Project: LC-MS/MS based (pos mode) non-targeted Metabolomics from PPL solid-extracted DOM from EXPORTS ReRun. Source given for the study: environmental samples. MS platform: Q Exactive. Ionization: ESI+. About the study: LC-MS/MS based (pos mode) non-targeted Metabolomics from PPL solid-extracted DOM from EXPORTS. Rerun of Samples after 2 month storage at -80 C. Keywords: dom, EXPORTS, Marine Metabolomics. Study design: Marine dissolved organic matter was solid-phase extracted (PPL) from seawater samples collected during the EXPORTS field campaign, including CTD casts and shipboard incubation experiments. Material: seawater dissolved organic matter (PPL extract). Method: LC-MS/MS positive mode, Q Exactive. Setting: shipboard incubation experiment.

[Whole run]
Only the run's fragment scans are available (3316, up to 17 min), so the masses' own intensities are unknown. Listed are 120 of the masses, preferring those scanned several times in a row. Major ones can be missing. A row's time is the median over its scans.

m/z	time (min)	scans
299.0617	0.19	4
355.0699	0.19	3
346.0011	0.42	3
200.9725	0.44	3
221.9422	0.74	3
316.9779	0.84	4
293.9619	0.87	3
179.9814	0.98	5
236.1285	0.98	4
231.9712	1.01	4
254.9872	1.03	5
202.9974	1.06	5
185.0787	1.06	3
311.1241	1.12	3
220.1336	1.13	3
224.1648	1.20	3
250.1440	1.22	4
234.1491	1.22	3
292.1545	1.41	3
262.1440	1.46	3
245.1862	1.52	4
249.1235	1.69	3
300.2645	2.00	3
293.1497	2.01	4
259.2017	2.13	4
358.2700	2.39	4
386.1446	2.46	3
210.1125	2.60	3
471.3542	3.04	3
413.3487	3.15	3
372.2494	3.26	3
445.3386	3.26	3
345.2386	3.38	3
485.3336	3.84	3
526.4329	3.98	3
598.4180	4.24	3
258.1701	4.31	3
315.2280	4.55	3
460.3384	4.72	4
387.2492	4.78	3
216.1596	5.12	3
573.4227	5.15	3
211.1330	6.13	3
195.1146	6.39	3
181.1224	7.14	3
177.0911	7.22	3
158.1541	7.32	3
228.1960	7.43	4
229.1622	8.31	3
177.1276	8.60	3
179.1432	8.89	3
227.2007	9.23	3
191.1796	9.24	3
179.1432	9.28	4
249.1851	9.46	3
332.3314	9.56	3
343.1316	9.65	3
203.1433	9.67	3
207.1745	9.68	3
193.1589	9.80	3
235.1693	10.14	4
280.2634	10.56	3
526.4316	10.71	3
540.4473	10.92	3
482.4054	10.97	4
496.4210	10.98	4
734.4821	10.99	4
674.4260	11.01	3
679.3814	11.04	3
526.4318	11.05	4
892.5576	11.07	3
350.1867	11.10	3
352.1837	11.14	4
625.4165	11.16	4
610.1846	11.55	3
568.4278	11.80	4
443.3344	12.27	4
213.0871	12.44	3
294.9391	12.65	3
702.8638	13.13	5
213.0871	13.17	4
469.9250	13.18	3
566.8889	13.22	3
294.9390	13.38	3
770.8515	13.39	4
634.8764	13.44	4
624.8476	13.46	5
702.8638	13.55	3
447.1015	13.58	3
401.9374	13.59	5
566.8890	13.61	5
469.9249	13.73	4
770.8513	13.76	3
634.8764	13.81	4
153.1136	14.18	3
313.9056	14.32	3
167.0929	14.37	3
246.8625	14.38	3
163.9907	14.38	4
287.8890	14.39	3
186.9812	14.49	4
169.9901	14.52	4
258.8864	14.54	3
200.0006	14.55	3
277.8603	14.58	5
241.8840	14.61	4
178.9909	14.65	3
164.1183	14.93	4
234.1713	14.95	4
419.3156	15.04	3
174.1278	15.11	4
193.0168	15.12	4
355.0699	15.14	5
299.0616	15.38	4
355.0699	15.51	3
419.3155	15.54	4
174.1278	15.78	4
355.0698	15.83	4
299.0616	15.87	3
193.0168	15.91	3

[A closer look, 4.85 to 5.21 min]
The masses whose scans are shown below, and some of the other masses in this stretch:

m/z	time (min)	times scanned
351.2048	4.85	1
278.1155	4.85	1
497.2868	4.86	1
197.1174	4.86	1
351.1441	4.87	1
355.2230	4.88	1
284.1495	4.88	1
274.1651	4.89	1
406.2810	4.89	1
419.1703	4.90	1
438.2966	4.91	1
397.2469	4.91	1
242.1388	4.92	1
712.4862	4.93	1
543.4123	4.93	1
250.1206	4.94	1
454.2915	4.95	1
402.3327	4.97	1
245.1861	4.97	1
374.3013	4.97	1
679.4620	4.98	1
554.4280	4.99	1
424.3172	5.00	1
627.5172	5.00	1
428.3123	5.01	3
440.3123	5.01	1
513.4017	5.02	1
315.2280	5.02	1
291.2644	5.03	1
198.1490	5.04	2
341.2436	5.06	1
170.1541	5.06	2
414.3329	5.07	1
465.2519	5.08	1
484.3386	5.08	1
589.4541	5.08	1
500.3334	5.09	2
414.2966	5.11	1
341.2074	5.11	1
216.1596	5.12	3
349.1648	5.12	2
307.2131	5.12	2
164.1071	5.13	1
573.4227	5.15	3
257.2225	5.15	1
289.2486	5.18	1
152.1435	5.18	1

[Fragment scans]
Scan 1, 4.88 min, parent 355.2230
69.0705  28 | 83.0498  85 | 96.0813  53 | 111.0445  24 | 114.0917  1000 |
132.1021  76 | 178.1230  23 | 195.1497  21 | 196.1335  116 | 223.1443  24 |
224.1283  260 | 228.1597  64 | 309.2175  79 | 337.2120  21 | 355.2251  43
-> Composition C18H31N2O5+; not identified further. Confidence 0.99.
Peak formulas, by exact mass:
  83.0498 C5H7O+
  96.0813 C6H10N+
  114.0917 C6H12NO+
  132.1021 C6H14NO2+
  196.1335 C11H18NO2+
  224.1283 C12H18NO3+
  228.1597 C12H22NO3+
  309.2175 C17H29N2O3+ (CH2O2 lost)
  355.2251 C18H31N2O5+ precursor

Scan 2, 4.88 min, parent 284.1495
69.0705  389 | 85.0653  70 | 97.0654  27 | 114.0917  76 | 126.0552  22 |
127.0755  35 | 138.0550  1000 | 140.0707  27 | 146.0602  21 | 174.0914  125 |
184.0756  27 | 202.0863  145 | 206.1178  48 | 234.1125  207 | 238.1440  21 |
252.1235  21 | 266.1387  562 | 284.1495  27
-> Composition C14H22NO5+; not identified further. Confidence 0.99.
Peak formulas, by exact mass:
  69.0705 C5H9+
  85.0653 C5H9O+
  114.0917 C6H12NO+
  138.0550 C7H8NO2+
  174.0914 C11H12NO+
  202.0863 C12H12NO2+
  206.1178 C12H16NO2+ (C2H6O3 lost)
  234.1125 C13H16NO3+
  266.1387 C14H20NO4+ (H2O lost)
  284.1495 C14H22NO5+ precursor

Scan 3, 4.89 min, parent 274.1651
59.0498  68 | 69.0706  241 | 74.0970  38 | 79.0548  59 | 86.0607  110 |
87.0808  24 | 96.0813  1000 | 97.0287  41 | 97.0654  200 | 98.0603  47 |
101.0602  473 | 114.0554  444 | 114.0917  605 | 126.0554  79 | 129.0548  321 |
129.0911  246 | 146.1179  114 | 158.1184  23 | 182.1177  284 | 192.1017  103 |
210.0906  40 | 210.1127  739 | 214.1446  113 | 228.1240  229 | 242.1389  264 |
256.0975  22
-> Ion C13H24NO5+, likely [M+H]+ of C13H23NO5; structure open. Confidence 0.99.
Peak formulas, by exact mass:
  59.0498 C3H7O+
  69.0706 C5H9+
  79.0548 C6H7+
  86.0607 C4H8NO+
  96.0813 C6H10N+
  97.0287 C5H5O2+
  97.0654 C6H9O+
  98.0603 C5H8NO+
  101.0602 C5H9O2+
  114.0554 C5H8NO2+
  114.0917 C6H12NO+
  126.0554 C6H8NO2+
  129.0548 C6H9O3+
  129.0911 C7H13O2+
  146.1179 C7H16NO2+
  182.1177 C10H16NO2+ (C3H8O3 lost)
  192.1017 C11H14NO2+
  210.1127 C11H16NO3+
  214.1446 C11H20NO3+ (C2H4O2 lost)
  228.1240 C11H18NO4+ (C2H6O lost)
  242.1389 C12H20NO4+ (CH4O lost)
Ranked candidates for C13H23NO5 [M+H]+:
  COC(=O)CCCCCNC(=O)CCCC(=O)OC (in silico) (11%)
  6-[(6-methoxy-6-oxohexyl)amino]-6-oxohexanoic acid, COC(=O)CCCCCNC(=O)CCCCC(=O)O (4%)
  none of these (85%)

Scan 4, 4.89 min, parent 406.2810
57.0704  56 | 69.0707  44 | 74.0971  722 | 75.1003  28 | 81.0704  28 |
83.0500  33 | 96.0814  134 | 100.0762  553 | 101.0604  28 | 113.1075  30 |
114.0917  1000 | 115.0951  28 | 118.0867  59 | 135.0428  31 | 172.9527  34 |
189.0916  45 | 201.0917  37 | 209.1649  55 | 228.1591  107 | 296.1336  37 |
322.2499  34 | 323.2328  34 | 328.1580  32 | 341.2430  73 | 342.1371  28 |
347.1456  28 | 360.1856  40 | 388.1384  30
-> Small ions: 118.0867 C5H12NO2+, 114.0917 C6H12NO+, 100.0762 C5H10NO+, 96.0814 C6H10N+, 74.0971 C4H12N+, 57.0704 C4H9+. Formula candidates: C20H40NO7+ 0.27. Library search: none.

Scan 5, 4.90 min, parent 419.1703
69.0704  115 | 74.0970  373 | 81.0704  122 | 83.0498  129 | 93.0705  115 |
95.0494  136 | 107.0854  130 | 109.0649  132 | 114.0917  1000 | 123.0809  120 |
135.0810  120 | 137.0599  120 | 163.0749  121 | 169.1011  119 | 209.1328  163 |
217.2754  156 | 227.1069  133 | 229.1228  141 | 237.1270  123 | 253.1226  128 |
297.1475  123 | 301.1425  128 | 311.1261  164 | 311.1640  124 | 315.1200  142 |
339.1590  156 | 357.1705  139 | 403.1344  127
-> Composition C22H27O8+; not identified further. This scan alone may not settle the call.

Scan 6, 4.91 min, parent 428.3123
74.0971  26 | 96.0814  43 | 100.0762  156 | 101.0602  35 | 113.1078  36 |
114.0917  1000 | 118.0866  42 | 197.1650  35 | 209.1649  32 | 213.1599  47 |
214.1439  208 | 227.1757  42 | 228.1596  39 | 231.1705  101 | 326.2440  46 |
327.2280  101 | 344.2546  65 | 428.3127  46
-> Ion C22H42N3O5+, likely [M+H]+ of C22H41N3O5; structure open. Confidence 0.93. Likely class: Fatty Acyls.
Peak formulas, by exact mass:
  96.0814 C6H10N+
  100.0762 C5H10NO+
  114.0917 C6H12NO+
  118.0866 C5H12NO2+
  213.1599 C11H21N2O2+
  214.1439 C11H20NO3+
  227.1757 C12H23N2O2+
  231.1705 C11H23N2O3+
  326.2440 C17H32N3O3+
  327.2280 C17H31N2O4+
  344.2546 C17H34N3O4+ (C5H8O lost)
  428.3127 C22H42N3O5+ precursor

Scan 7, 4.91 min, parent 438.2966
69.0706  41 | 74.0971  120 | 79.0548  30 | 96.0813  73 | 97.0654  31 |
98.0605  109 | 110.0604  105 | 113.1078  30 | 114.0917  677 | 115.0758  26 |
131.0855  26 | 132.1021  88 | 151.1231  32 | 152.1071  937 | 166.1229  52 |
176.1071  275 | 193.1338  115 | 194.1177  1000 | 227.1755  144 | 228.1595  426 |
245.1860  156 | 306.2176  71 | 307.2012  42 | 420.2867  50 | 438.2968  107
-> Composition C23H40N3O5+; not identified further. Confidence 0.97.
Peak formulas, by exact mass:
  69.0706 C5H9+
  74.0971 C4H12N+
  96.0813 C6H10N+
  98.0605 C5H8NO+
  110.0604 C6H8NO+
  114.0917 C6H12NO+
  132.1021 C6H14NO2+
  152.1071 C9H14NO+
  166.1229 C10H16NO+
  176.1071 C11H14NO+
  193.1338 C11H17N2O+
  194.1177 C11H16NO2+
  227.1755 C12H23N2O2+
  228.1595 C12H22NO3+
  245.1860 C12H25N2O3+
  420.2867 C23H38N3O4+ (H2O lost)
  438.2968 C23H40N3O5+ precursor

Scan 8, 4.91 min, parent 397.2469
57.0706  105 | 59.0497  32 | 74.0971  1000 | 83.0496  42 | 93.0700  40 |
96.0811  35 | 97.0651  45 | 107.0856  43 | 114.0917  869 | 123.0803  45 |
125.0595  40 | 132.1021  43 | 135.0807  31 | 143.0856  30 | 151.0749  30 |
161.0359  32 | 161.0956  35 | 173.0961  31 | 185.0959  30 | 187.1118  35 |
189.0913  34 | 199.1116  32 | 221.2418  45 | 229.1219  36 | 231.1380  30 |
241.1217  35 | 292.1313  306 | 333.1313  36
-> Small ions: 114.0917 C6H12NO+, 74.0971 C4H12N+. Formula: undetermined. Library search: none.

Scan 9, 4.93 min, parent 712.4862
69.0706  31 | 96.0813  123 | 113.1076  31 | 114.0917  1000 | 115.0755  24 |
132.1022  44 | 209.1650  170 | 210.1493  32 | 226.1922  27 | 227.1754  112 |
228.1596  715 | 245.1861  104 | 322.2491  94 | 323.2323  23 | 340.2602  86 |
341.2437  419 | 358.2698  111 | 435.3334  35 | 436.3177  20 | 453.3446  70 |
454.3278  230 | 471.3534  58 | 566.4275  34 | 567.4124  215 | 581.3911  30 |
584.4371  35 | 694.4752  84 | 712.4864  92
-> Likely O=C(O)CCCCCNC(=O)CCCCCNC(=O)CCCCCNC(=O)CCCCCNC(=O)CCCCCNC(=O)CCCCC(=O)O (C36H65N5O9, [M+H]+). Confidence 0.71.
Peak formulas, by exact mass:
  96.0813 C6H10N+
  114.0917 C6H12NO+
  132.1022 C6H14NO2+
  209.1650 C12H21N2O+
  227.1754 C12H23N2O2+
  228.1596 C12H22NO3+
  245.1861 C12H25N2O3+
  322.2491 C18H32N3O2+
  340.2602 C18H34N3O3+
  341.2437 C18H33N2O4+
  454.3278 C24H44N3O5+
  567.4124 C30H55N4O6+
  694.4752 C36H64N5O8+ (H2O lost)
  712.4864 C36H66N5O9+ precursor
Ranked candidates for C36H65N5O9 [M+H]+:
  O=C(O)CCCCCNC(=O)CCCCCNC(=O)CCCCCNC(=O)CCCCCNC(=O)CCCCCNC(=O)CCCCC(=O)O (71%)
  none of these (29%)

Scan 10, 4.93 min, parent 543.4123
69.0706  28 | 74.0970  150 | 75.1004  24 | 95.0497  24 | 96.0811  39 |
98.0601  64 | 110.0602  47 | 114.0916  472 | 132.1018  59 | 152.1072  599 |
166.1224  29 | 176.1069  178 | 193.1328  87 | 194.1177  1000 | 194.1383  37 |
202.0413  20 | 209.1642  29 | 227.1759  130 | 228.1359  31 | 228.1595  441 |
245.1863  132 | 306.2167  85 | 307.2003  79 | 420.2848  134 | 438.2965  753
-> Small ions: 152.1072 C9H14NO+, 114.0916 C6H12NO+, 98.0601 C5H8NO+, 74.0970 C4H12N+. Formula candidates: C28H55N4O6+ 0.09. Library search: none.

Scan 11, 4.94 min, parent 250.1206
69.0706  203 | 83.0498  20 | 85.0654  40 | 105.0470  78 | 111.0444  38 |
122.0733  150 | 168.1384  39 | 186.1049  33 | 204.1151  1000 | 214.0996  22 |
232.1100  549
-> Ion C11H21ClNO3+, likely [M+H]+ of C11H20ClNO3; structure open. Confidence 0.97.
Peak formulas, by exact mass:
  69.0706 C5H9+
  105.0470 C5H10Cl+
  122.0733 C5H13ClN+
  204.1151 C10H19ClNO+ (CH2O2 lost)
  232.1100 C11H19ClNO2+ (H2O lost)
Ranked candidates for C11H20ClNO3 [M+H]+:
  O=C(O)CCCCC(=O)NCCCCCCl (in silico) (21%)
  none of these (79%)

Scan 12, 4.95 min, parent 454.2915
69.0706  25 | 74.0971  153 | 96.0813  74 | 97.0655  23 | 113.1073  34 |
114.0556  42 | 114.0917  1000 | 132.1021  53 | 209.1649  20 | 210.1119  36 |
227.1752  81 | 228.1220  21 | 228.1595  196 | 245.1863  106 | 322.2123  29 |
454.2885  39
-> Tentative composition C23H40N3O6+. Confidence 0.78.
Peak formulas, by exact mass:
  74.0971 C4H12N+
  96.0813 C6H10N+
  114.0556 C5H8NO2+
  114.0917 C6H12NO+
  132.1021 C6H14NO2+
  227.1752 C12H23N2O2+
  228.1595 C12H22NO3+
  245.1863 C12H25N2O3+
  454.2885 C23H40N3O6+ precursor

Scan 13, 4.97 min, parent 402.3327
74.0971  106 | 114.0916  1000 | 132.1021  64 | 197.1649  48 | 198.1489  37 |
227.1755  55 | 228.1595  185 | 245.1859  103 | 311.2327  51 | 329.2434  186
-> Tentative composition C21H44N3O4+. Confidence 0.60.
Peak formulas, by exact mass:
  74.0971 C4H12N+
  114.0916 C6H12NO+
  132.1021 C6H14NO2+
  197.1649 C11H21N2O+
  227.1755 C12H23N2O2+
  228.1595 C12H22NO3+
  245.1859 C12H25N2O3+

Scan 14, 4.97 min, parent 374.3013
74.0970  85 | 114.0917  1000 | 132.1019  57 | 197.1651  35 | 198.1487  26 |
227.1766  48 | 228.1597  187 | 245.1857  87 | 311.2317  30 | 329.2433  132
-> Mass differences fit C2H7N to 329.2433. Small ions: 132.1019 C6H14NO2+, 114.0917 C6H12NO+, 74.0970 C4H12N+. Formula: undetermined. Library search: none.

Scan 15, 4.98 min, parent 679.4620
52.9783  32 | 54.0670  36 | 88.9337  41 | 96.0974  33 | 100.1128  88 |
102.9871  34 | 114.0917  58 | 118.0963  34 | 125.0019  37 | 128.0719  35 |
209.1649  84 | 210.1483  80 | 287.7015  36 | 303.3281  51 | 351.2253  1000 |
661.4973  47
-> Tentative composition C34H64N4NaO8+. This ion alone may not settle the call. Confidence 0.69.
Peak formulas, by exact mass:
  100.1128 C6H14N+
  114.0917 C6H12NO+
  209.1649 C12H21N2O+
  351.2253 C14H31N4O6+

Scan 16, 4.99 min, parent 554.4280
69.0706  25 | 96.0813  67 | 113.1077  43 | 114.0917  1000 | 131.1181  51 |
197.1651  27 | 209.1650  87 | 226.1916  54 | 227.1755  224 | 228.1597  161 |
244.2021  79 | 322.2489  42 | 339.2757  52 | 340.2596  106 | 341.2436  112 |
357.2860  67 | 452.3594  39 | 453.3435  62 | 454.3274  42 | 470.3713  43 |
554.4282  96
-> Ion C29H56N5O5+, likely [M+H]+ of C29H55N5O5; structure open. Confidence 0.98.
Peak formulas, by exact mass:
  96.0813 C6H10N+
  113.1077 C6H13N2+
  114.0917 C6H12NO+
  131.1181 C6H15N2O+
  209.1650 C12H21N2O+
  226.1916 C12H24N3O+
  227.1755 C12H23N2O2+
  228.1597 C12H22NO3+
  244.2021 C12H26N3O2+
  339.2757 C18H35N4O2+
  340.2596 C18H34N3O3+
  470.3713 C24H48N5O4+ (C5H8O lost)
  554.4282 C29H56N5O5+ precursor

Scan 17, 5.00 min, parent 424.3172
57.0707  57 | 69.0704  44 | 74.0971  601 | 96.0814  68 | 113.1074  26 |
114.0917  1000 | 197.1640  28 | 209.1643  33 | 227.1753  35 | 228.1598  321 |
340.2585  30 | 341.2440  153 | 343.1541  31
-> Formula candidates: C23H42N3O4+ 0.76. Top candidate: [M+H]+ of C23H41N3O4. Assuming C23H42N3O4+: fragments: 341.2440 C18H33N2O4+, 228.1598 C12H22NO3+, 114.0917 C6H12NO+, 96.0814 C6H10N+, 74.0971 C4H12N+, 69.0704 C5H9+, 57.0707 C4H9+. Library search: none.

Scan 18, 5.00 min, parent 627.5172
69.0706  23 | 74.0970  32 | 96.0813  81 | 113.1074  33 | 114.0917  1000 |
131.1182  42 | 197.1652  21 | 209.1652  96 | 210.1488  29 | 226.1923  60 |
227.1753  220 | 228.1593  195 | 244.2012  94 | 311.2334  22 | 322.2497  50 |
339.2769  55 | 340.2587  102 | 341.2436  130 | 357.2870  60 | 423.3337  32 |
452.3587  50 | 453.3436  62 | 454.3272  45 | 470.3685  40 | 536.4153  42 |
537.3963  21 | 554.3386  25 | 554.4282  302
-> Small ions: 114.0917 C6H12NO+, 96.0813 C6H10N+. Formula: undetermined. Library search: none.

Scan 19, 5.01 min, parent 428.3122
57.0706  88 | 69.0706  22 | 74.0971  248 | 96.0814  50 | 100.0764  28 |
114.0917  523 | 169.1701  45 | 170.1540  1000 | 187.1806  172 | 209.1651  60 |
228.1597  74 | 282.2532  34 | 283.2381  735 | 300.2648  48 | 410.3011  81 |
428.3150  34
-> Ion C22H42N3O5+, likely [M+H]+ of C22H41N3O5; structure open. Confidence 0.98. Likely class: Fatty Acyls.
Peak formulas, by exact mass:
  57.0706 C4H9+
  74.0971 C4H12N+
  96.0814 C6H10N+
  114.0917 C6H12NO+
  169.1701 C10H21N2+
  170.1540 C10H20NO+
  187.1806 C10H23N2O+
  209.1651 C12H21N2O+
  228.1597 C12H22NO3+
  283.2381 C16H31N2O2+
  300.2648 C16H34N3O2+
  428.3150 C22H42N3O5+ precursor

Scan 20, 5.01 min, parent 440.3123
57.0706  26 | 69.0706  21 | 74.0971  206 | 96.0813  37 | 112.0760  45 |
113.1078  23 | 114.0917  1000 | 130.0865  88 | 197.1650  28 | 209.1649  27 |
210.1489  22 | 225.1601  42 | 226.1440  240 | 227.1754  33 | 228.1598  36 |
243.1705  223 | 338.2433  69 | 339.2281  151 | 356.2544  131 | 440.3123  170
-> Composition C23H42N3O5+; not identified further. Confidence 0.97.
Peak formulas, by exact mass:
  74.0971 C4H12N+
  112.0760 C6H10NO+
  114.0917 C6H12NO+
  130.0865 C6H12NO2+
  225.1601 C12H21N2O2+
  226.1440 C12H20NO3+
  243.1705 C12H23N2O3+
  339.2281 C18H31N2O4+
  440.3123 C23H42N3O5+ precursor

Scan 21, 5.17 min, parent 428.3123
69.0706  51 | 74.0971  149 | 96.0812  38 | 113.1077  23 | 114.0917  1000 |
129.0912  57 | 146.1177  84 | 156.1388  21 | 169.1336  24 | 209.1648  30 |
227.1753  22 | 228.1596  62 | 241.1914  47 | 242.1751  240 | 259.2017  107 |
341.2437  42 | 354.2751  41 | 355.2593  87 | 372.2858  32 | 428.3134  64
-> Ion C22H42N3O5+, likely [M+H]+ of C22H41N3O5; structure open. Confidence 0.97.
Peak formulas, by exact mass:
  69.0706 C5H9+
  74.0971 C4H12N+
  114.0917 C6H12NO+
  129.0912 C7H13O2+
  146.1177 C7H16NO2+
  228.1596 C12H22NO3+
  241.1914 C13H25N2O2+
  242.1751 C13H24NO3+
  259.2017 C13H27N2O3+
  341.2437 C18H33N2O4+ (C4H9NO lost)
  355.2593 C19H35N2O4+ (C3H7NO lost)
  428.3134 C22H42N3O5+ precursor
Ranked candidates for C22H41N3O5 [M+H]+:
  CCC(=O)NCCCCCC(=O)NCCCCCC(=O)NCCCCCC(=O)OC (in silico) (17%)
  none of these (83%)

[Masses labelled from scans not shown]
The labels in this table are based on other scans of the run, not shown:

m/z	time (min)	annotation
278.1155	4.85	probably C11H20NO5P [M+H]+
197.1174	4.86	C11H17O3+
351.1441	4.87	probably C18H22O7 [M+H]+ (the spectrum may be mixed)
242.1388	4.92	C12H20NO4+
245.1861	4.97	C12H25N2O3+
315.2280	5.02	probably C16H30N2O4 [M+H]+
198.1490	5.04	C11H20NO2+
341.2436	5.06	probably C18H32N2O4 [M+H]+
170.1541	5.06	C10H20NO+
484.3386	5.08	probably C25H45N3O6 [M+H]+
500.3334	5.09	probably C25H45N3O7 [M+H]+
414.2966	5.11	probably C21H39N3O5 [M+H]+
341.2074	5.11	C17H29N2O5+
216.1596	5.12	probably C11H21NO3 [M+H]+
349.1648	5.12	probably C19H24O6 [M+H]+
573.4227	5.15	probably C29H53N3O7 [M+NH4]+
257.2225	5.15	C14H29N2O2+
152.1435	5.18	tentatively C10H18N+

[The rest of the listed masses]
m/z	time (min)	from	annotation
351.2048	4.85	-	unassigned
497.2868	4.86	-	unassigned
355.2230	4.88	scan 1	C18H31N2O5+
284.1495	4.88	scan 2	C14H22NO5+
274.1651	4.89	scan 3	probably C13H23NO5 [M+H]+
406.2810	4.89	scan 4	unassigned
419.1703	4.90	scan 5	probably C22H27O8+
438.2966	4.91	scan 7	C23H40N3O5+
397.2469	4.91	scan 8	unassigned
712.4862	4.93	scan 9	likely O=C(O)CCCCCNC(=O)CCCCCNC(=O)CCCCCNC(=O)CCCCCNC(=O)CCCCCNC(=O)CCCCC(=O)O, C36H65N5O9 [M+H]+, usually a lab contaminant
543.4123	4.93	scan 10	unassigned
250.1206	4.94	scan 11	probably C11H20ClNO3 [M+H]+
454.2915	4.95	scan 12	tentatively C23H40N3O6+
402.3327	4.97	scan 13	tentatively C21H44N3O4+
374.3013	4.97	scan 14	unassigned
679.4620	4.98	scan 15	tentatively C34H64N4NaO8+
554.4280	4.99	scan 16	probably C29H55N5O5 [M+H]+
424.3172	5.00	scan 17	unassigned
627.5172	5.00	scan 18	unassigned
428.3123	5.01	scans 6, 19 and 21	probably C22H41N3O5 [M+H]+
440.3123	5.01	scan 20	C23H42N3O5+
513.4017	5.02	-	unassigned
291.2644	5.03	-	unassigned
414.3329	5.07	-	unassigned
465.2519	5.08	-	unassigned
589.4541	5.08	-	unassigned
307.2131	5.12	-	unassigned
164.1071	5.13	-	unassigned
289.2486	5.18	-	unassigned